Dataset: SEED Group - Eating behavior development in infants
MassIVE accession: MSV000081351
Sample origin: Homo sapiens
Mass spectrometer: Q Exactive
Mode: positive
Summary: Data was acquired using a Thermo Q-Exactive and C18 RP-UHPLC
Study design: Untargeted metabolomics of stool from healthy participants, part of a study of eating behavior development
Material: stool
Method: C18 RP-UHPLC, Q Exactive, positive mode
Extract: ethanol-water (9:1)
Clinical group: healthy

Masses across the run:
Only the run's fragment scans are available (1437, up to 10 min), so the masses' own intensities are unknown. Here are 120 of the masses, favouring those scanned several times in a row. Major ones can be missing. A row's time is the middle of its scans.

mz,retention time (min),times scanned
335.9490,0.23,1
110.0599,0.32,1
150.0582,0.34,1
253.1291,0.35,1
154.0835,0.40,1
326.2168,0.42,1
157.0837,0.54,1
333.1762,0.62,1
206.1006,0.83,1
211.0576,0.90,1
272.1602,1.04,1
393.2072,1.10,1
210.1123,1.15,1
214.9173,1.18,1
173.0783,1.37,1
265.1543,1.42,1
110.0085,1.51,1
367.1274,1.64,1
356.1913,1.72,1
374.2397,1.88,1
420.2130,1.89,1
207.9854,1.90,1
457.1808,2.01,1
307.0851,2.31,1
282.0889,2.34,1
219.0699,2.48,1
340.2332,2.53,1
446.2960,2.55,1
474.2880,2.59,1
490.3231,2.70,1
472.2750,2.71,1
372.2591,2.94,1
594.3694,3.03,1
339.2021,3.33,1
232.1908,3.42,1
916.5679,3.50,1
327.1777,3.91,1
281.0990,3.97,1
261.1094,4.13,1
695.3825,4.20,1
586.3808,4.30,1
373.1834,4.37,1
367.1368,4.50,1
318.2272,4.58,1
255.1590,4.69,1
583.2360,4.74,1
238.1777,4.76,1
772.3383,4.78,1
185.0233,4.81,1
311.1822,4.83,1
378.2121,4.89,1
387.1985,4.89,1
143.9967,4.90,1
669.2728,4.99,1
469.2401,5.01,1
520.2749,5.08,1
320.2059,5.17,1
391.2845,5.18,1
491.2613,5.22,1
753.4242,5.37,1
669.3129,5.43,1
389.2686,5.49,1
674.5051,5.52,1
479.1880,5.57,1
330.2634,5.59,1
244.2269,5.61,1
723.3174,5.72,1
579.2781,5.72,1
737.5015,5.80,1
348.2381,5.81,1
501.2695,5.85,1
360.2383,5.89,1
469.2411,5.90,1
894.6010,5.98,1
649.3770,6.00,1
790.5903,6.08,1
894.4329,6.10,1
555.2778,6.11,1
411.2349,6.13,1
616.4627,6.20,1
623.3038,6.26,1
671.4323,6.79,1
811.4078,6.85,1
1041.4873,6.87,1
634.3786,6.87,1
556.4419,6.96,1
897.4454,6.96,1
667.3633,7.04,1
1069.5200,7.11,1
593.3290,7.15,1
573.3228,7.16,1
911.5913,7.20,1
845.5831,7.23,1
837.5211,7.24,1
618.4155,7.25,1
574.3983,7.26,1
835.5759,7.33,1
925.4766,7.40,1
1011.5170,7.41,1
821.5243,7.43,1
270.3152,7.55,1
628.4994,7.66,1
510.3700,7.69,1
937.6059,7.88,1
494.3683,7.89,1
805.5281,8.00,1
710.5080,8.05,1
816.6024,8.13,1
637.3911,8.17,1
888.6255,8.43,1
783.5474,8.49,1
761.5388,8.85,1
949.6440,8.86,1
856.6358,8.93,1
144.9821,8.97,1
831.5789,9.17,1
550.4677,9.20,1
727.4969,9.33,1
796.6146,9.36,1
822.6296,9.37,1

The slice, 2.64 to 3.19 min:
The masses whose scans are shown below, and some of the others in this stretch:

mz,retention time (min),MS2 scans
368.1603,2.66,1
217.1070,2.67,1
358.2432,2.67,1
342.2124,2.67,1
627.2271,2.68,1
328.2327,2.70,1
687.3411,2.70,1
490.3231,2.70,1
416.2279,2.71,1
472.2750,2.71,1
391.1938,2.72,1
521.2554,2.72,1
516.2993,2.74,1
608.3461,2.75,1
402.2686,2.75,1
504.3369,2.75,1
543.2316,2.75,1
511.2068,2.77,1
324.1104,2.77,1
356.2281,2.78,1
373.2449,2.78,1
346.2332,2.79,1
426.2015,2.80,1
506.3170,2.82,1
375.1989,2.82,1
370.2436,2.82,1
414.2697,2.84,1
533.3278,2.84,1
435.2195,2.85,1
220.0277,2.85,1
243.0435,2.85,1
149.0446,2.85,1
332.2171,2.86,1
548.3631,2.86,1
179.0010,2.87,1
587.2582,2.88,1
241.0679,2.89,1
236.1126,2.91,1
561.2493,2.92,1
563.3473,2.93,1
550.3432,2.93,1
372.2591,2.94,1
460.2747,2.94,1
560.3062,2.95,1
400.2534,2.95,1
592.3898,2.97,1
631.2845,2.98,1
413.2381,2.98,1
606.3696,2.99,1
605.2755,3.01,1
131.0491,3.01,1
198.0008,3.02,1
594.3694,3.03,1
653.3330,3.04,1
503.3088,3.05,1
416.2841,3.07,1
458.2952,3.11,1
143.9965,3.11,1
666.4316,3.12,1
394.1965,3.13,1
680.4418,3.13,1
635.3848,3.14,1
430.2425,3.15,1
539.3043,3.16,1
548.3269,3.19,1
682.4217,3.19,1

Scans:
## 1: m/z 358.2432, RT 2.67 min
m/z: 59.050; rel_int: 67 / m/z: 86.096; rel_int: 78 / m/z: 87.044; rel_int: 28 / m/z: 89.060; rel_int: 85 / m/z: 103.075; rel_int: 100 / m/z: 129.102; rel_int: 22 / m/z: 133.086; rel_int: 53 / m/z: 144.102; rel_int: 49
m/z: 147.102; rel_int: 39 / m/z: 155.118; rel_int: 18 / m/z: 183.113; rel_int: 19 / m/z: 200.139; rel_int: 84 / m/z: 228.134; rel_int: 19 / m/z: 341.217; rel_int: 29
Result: Ion formula C15H36NO8+; adduct and structure open. Likely class: Organooxygen compounds.

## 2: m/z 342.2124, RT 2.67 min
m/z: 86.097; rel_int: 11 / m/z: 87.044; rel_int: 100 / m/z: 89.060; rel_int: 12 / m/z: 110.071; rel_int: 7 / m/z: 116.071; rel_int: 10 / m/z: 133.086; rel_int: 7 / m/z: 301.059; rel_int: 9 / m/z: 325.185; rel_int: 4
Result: Ion C14H32NO8+, likely [M+NH4]+ of C14H28O8; structure open.
Chance of each structure for C14H28O8 [M+NH4]+:
- formylmethyl hexaethylene glycol, O=CCOCCOCCOCCOCCOCCOCCO (0.10)
- CC(=O)OCCOCCOCCOCCOCCOCCO (in silico) (0.03)
- other (0.87)

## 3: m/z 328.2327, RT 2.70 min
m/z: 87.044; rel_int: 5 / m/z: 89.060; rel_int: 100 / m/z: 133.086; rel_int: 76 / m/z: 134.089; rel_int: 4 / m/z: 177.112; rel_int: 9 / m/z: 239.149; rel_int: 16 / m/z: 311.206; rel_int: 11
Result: Ion C14H34NO7+, likely [M+NH4]+ of C14H30O7; structure open. Likely class: Organooxygen compounds.
Chance of each structure for C14H30O7 [M+NH4]+:
- CCOCCOCCOCCOCCOCCOCCO (0.48)
- CCC(O)COCCOCCOCCOCCOCCO (0.03)
- other (0.49)

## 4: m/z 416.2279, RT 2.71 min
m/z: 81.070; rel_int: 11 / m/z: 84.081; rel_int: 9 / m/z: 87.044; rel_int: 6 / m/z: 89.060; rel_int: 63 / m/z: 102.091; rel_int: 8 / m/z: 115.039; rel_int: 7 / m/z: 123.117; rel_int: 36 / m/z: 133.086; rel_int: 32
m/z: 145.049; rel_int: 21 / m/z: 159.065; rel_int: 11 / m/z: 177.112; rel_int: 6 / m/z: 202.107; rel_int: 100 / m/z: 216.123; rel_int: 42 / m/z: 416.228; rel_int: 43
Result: Ion C20H34NO8+, likely [M+H]+ of C20H33NO8; structure open.

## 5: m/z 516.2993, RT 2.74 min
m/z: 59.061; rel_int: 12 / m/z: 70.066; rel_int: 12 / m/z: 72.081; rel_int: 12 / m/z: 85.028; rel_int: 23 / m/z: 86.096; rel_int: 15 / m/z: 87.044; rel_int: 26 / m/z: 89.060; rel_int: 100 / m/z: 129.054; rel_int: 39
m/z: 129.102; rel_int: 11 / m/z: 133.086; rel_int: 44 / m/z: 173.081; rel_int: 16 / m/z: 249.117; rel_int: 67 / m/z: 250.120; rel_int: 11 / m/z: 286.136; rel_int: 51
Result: Ion C22H46NO12+, likely [M+NH4]+ of C22H42O12; structure open.
Chance of each structure for C22H42O12 [M+NH4]+:
- O=C(CCCCC(=O)OCCOCCOCCOCCO)OCCOCCOCCOCCO (0.08)
- OCCOCCOCCOCCOC=COCCOC=COCCOCCOCCOCCO (in silico) (0.07)
- OCCOCCOCCOCCOC1COC2C(OCCOCCOCCOCCO)COC12 (0.05)
- other (0.80)

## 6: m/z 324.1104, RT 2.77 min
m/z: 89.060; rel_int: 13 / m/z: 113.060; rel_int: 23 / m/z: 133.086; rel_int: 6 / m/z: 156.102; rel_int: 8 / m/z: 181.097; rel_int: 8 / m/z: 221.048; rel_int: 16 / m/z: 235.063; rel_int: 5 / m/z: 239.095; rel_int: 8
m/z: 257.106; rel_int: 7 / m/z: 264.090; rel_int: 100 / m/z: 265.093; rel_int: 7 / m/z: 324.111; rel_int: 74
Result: Ion C15H19ClN3O3+, likely [M+H]+ of C15H18ClN3O3; structure open. Likely class: Benzimidazoles.

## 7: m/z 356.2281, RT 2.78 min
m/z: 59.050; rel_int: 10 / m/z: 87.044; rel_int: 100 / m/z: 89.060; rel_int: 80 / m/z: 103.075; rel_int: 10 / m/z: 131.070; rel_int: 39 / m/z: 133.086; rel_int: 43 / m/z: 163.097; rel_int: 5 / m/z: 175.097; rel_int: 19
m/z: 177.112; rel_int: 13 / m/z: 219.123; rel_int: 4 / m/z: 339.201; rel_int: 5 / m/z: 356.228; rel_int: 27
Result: Ion C15H34NO8+, likely [M+NH4]+ of C15H30O8; structure open.
Chance of each structure for C15H30O8 [M+NH4]+:
- COCCOCCOCCOCCOCCOCCC(=O)OC (0.40)
- COCCOCCOCCOCCOCCOCCOCC=O (0.04)
- other (0.56)

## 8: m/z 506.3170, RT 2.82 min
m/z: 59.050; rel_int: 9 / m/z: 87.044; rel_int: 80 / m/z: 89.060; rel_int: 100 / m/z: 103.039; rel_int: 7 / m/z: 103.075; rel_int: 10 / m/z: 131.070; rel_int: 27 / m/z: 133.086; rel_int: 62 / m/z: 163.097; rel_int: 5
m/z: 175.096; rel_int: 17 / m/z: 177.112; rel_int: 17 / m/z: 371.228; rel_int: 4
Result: Ion C21H48NO12+, likely [M+NH4]+ of C21H44O12; structure open. Likely class: Organooxygen compounds.

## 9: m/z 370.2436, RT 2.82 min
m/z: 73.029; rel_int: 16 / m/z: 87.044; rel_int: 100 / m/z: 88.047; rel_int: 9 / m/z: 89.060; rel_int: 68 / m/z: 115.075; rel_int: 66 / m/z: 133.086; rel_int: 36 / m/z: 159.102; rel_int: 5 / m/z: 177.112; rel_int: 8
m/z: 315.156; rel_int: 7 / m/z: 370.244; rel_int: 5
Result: Ion C16H36NO8+, likely [M+NH4]+ of C16H32O8; structure open.

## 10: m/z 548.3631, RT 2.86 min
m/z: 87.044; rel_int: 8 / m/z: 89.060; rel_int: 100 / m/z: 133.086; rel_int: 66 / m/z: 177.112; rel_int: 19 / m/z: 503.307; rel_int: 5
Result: Ion C24H54NO12+, likely [M+NH4]+ of C24H50O12; structure open. Likely class: Organooxygen compounds.
Chance of each structure for C24H50O12 [M+NH4]+:
- CCOCCOCCOCCOCCOCCOCCOCCOCCOCCOCCOCCO (in silico) (0.13)
- other (0.87)

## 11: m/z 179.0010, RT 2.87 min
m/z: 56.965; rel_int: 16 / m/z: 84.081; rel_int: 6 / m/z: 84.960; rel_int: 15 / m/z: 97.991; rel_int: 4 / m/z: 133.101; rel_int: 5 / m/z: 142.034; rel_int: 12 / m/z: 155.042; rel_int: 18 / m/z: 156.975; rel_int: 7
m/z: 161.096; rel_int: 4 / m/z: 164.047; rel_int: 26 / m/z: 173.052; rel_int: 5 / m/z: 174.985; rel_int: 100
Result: No confident match or formula.

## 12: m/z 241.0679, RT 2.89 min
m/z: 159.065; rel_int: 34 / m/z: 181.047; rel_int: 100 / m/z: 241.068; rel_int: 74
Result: Neutral losses: C2H4O2 to 181.047. Likely triacetin, CC(=O)OCC(COC(C)=O)OC(C)=O (C9H14O6, [M+Na]+). Likely class: Glycerolipids.
Chance of each structure for C9H14O6 [M+Na]+:
- triacetin, CC(=O)OCC(COC(C)=O)OC(C)=O (0.88)
- other (0.12)

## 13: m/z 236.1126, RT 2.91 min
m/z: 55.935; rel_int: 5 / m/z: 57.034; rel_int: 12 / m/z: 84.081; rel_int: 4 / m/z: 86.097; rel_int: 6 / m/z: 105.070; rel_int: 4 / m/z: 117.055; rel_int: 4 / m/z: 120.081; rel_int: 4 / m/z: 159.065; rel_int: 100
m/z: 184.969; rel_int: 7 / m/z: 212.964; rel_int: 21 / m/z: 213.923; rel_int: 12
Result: Appears at about the same time as scan 12, and together they fit one molecule, C9H14O6, as [M+Na]+ there and [M+NH4]+ here. That would make the ion C9H18NO6+.

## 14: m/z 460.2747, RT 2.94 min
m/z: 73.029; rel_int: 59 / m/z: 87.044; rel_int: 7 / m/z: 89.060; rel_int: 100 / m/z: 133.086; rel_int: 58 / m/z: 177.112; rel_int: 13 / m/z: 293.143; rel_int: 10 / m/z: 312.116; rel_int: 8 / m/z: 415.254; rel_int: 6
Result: Ion C19H42NO11+, likely [M+NH4]+ of C19H38O11; structure open. Likely class: Carboxylic acids and derivatives.
Chance of each structure for C19H38O11 [M+NH4]+:
- O=COCCOCCOCCOCCOCCOCCOCCOCCOCCO (in silico) (0.21)
- other (0.79)

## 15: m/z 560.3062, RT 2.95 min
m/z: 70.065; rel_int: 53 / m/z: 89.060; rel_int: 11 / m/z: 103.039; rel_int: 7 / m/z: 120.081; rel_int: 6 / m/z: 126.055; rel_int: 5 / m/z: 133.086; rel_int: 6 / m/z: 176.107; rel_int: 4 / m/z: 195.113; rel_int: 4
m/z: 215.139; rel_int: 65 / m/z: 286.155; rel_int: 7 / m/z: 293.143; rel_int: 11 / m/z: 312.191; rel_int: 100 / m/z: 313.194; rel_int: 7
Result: Low-mass fragments fit 126.055 C6H8NO2+, 120.081 C8H10N+, 103.039 C4H7O3+, 89.060 C4H9O2+, 70.065 C4H8N+. Commonly read as 70.065 (proline immonium), though other structures fit.

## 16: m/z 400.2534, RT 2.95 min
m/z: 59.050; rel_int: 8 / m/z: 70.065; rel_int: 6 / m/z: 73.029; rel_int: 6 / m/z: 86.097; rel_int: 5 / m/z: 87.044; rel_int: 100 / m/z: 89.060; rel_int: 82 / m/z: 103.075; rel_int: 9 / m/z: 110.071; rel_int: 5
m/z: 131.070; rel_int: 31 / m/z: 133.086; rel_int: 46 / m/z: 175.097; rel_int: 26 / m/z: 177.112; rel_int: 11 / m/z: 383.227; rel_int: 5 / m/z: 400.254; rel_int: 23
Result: Ion C17H38NO9+, likely [M+NH4]+ of C17H34O9; structure open.

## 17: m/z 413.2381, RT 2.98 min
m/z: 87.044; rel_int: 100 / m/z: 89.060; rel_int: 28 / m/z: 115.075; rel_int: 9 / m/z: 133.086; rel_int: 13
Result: Ion C18H37O10+, likely [M+H]+ of C18H36O10; structure open.
Chance of each structure for C18H36O10 [M+H]+:
- CC(=O)OCCOCCOCCOCCOCCOCCOCCOCCO (in silico) (0.15)
- OCCOCCOCCOC=COCCOCCOCCOCCOCCO (0.08)
- COC(=O)CCOCCOCCOCCOCCOCCOCCOCCO (0.07)
- other (0.70)

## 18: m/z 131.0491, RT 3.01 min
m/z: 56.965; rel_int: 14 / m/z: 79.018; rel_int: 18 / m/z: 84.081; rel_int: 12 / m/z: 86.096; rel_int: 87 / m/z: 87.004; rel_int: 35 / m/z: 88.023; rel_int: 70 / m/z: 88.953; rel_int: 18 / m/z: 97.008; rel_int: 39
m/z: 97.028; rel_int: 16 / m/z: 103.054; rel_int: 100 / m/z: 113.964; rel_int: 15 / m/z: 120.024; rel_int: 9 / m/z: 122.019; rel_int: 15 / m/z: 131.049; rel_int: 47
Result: Neutral losses: CO to 103.054. Low-mass fragments fit 103.054 C8H7+, 84.081 C5H10N+, 79.018 C5H3O+.

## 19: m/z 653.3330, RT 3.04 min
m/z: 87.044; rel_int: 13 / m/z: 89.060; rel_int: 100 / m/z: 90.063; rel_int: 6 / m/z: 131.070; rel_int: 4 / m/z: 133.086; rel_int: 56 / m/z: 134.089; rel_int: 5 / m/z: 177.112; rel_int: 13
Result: Low-mass fragments fit 89.060 C4H9O2+, 87.044 C4H7O2+. Commonly read as 89.060 (polyethylene glycol unit), though other structures fit. Ranked ion formulas (unconfirmed): C37H49O10+, score 0.30.

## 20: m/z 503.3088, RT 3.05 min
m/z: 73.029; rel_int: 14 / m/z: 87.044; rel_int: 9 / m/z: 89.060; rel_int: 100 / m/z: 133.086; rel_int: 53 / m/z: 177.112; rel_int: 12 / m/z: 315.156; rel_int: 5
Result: Low-mass fragments fit 89.060 C4H9O2+, 87.044 C4H7O2+, 73.029 C3H5O2+. Commonly read as 89.060 (polyethylene glycol unit), though other structures fit. Ranked ion formulas (unconfirmed): C21H48N2O9P+, score 0.26; C26H44N2NaO6+, score 0.12; C28H43N2O6+, score 0.09.

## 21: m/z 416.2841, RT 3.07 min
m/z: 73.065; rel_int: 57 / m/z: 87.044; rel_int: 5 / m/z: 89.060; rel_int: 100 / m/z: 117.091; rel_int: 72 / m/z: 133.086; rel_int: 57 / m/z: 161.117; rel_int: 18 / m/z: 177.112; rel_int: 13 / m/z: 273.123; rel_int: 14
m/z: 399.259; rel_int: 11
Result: Neutral losses: NH3 to 399.259. Likely 3,6,9,12,15,18,21,24-octaoxahexacosan-1-ol, CCOCCOCCOCCOCCOCCOCCOCCOCCO (C18H38O9, [M+NH4]+). Likely class: Organooxygen compounds.
Chance of each structure for C18H38O9 [M+NH4]+:
- 3,6,9,12,15,18,21,24-octaoxahexacosan-1-ol, CCOCCOCCOCCOCCOCCOCCOCCOCCO (0.74)
- other (0.26)

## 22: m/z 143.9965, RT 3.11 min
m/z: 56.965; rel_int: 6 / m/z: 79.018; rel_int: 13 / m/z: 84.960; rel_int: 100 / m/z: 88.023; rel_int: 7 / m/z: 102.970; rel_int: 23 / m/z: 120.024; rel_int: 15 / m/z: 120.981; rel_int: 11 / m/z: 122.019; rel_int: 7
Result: Likely inorganic or metal-containing ion.

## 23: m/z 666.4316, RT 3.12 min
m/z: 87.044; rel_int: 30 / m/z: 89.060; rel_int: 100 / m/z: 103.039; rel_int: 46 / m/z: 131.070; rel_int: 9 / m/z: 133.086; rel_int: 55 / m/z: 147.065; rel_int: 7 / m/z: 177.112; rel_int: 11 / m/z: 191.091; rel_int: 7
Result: Low-mass fragments fit 131.070 C6H11O3+, 103.039 C4H7O3+, 89.060 C4H9O2+, 87.044 C4H7O2+. Commonly read as 89.060 (polyethylene glycol unit), though other structures fit. Ranked ion formulas (unconfirmed): C35H60N3O9+, score 0.42; C33H65NO10P+, score 0.22.

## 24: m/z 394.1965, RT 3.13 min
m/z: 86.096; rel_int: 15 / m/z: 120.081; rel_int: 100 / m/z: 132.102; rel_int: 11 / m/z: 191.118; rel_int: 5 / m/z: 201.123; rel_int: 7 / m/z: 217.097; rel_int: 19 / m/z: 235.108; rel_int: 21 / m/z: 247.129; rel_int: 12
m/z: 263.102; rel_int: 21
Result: Ion C19H28N3O6+, likely [M+H]+ of C19H27N3O6; structure open. Likely class: Polypeptides.
Chance of each structure for C19H27N3O6 [M+H]+:
- Phe-Asp-Ile, CCC(C)C(NC(=O)C(CC(=O)O)NC(=O)C(N)Cc1ccccc1)C(=O)O (0.19)
- Phe-Asp-Leu, CC(C)CC(NC(=O)C(CC(=O)O)NC(=O)C(N)Cc1ccccc1)C(=O)O (0.13)
- other (0.68)

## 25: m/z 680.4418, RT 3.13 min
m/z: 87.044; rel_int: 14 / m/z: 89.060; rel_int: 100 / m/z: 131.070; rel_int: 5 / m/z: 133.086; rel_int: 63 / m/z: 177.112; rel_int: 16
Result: Ion C30H66NO15+, likely [M+NH4]+ of C30H62O15; structure open. Likely class: Organooxygen compounds.
Chance of each structure for C30H62O15 [M+NH4]+:
- CCOCCOCCOCCOCCOCCOCCOCCOCCOCCOCCOCCOCCOCCOCCO (0.43)
- OCCOCCOCCOCCOCCOCCOCCCCOCCOCCOCCOCCOCCOCCOCCO (0.17)
- other (0.40)

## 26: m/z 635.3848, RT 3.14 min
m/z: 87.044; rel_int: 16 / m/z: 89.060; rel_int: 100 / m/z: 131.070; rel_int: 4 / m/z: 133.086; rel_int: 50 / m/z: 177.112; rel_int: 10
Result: Likely HO-PEG14-OH, OCCOCCOCCOCCOCCOCCOCCOCCOCCOCCOCCOCCOCCOCCO (C28H58O15, [M+H]+). Likely class: Organooxygen compounds.
Chance of each structure for C28H58O15 [M+H]+:
- HO-PEG14-OH, OCCOCCOCCOCCOCCOCCOCCOCCOCCOCCOCCOCCOCCOCCO (0.83)
- other (0.17)

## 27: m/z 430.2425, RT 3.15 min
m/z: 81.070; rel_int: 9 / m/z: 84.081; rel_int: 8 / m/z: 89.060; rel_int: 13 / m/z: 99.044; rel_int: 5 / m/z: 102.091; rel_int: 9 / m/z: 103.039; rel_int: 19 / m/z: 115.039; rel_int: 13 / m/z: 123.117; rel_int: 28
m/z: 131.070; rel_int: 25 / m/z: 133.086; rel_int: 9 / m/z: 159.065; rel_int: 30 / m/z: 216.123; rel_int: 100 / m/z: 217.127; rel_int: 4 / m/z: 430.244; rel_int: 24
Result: Best ion formula, uncertain: C21H36NO8+.
Chance of each structure for C21H35NO8 [M+H]+:
- COC(=O)CCC(=O)OCCN1C(C)(C)CC(OC(=O)CCC(=O)OC)CC1(C)C (0.24)
- CC1(C)CC(OC(=O)CCCC(=O)O)CC(C)(C)N1CCOC(=O)CCCC(=O)O (in silico) (0.09)
- other (0.67)

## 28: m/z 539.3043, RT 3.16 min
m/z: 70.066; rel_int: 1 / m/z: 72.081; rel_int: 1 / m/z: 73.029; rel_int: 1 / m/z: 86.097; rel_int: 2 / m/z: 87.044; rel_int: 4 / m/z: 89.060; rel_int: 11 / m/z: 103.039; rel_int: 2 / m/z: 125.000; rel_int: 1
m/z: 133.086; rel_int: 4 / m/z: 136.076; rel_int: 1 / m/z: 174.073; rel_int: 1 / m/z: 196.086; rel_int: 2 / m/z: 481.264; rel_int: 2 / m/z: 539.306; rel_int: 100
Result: Low-mass fragments fit 103.039 C4H7O3+, 89.060 C4H9O2+, 87.044 C4H7O2+, 86.097 C5H12N+, 70.066 C4H8N+. Commonly read as 89.060 (polyethylene glycol unit), 86.097 (leucine or isoleucine immonium), though other structures fit.

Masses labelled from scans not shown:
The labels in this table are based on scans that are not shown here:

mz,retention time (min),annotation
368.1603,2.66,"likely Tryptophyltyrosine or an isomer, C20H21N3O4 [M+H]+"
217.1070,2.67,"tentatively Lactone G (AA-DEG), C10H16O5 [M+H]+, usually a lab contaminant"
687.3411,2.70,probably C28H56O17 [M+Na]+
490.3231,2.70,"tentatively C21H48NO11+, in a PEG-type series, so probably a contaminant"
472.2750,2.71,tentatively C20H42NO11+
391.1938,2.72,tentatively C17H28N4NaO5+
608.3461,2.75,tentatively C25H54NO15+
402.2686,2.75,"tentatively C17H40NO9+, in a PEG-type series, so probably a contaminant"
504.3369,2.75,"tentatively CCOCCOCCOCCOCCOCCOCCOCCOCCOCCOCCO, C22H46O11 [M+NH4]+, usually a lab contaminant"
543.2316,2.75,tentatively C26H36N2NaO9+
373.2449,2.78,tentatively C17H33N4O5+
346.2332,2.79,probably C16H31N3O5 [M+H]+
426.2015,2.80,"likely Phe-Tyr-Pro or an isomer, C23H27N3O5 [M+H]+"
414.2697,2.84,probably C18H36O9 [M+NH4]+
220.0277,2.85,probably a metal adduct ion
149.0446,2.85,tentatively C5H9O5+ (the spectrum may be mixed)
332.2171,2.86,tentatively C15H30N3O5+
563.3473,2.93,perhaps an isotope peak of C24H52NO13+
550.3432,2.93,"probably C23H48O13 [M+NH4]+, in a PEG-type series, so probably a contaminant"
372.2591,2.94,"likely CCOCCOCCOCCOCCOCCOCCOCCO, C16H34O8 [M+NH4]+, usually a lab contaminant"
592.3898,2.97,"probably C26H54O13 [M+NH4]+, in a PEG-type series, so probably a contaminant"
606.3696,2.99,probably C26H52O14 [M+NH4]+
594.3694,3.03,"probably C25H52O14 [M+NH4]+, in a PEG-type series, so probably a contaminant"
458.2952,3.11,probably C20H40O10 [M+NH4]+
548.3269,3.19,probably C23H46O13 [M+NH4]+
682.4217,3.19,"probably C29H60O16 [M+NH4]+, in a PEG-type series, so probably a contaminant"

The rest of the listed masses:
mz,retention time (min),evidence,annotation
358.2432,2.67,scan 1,"C15H36NO8+, in a PEG-type series, so probably a contaminant"
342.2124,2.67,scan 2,probably C14H28O8 [M+NH4]+
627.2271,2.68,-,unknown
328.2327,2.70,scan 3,probably C14H30O7 [M+NH4]+
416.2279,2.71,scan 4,probably C20H33NO8 [M+H]+
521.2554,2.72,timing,probably [M+Na]+ of the molecule that gives 516.2993 (C22H42O12)
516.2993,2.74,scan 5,probably C22H42O12 [M+NH4]+
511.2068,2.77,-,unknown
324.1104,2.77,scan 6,probably C15H18ClN3O3 [M+H]+
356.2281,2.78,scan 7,probably C15H30O8 [M+NH4]+
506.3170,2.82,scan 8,"probably C21H44O12 [M+NH4]+, in a PEG-type series, so probably a contaminant"
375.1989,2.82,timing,probably [M+Na]+ of the molecule that gives 370.2436 (C16H32O8)
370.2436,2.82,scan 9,probably C16H32O8 [M+NH4]+
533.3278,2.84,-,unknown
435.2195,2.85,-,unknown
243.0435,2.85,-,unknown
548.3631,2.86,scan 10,"probably C24H50O12 [M+NH4]+, in a PEG-type series, so probably a contaminant"
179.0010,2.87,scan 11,unknown
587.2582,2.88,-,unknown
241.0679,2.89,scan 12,"likely triacetin, C9H14O6 [M+Na]+"
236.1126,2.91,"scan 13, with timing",probably [M+NH4]+ of the molecule that gives 241.0679 (likely triacetin)
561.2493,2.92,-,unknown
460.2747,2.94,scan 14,probably C19H38O11 [M+NH4]+
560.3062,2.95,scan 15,unknown
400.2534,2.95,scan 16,probably C17H34O9 [M+NH4]+
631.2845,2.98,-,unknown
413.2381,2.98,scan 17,probably C18H36O10 [M+H]+
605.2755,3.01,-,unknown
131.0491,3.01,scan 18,unknown
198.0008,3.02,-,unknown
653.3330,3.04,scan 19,unknown
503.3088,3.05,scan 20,unknown
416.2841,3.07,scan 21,"likely 3,6,9,12,15,18,21,24-octaoxahexacosan-1-ol, C18H38O9 [M+NH4]+, usually a lab contaminant"
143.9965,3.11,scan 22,probably an inorganic or metal-containing ion
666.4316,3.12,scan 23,unknown
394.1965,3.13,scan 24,probably C19H27N3O6 [M+H]+
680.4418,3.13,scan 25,"probably C30H62O15 [M+NH4]+, in a PEG-type series, so probably a contaminant"
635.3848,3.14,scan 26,"likely HO-PEG14-OH, C28H58O15 [M+H]+, usually a lab contaminant"
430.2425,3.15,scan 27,tentatively C21H36NO8+
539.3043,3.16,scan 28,unknown

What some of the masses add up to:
- At 2.74 min, 2 masses probably come from one molecule, C22H42O12: 516.2993 [M+NH4]+ and 521.2554 [M+Na]+.
- At 2.82 min, 2 masses probably come from one molecule, C16H32O8: 370.2436 [M+NH4]+ and 375.1989 [M+Na]+.
- At 2.89 min, 2 masses probably come from one molecule, likely triacetin (C9H14O6): 241.0679 [M+Na]+ and 236.1126 [M+NH4]+.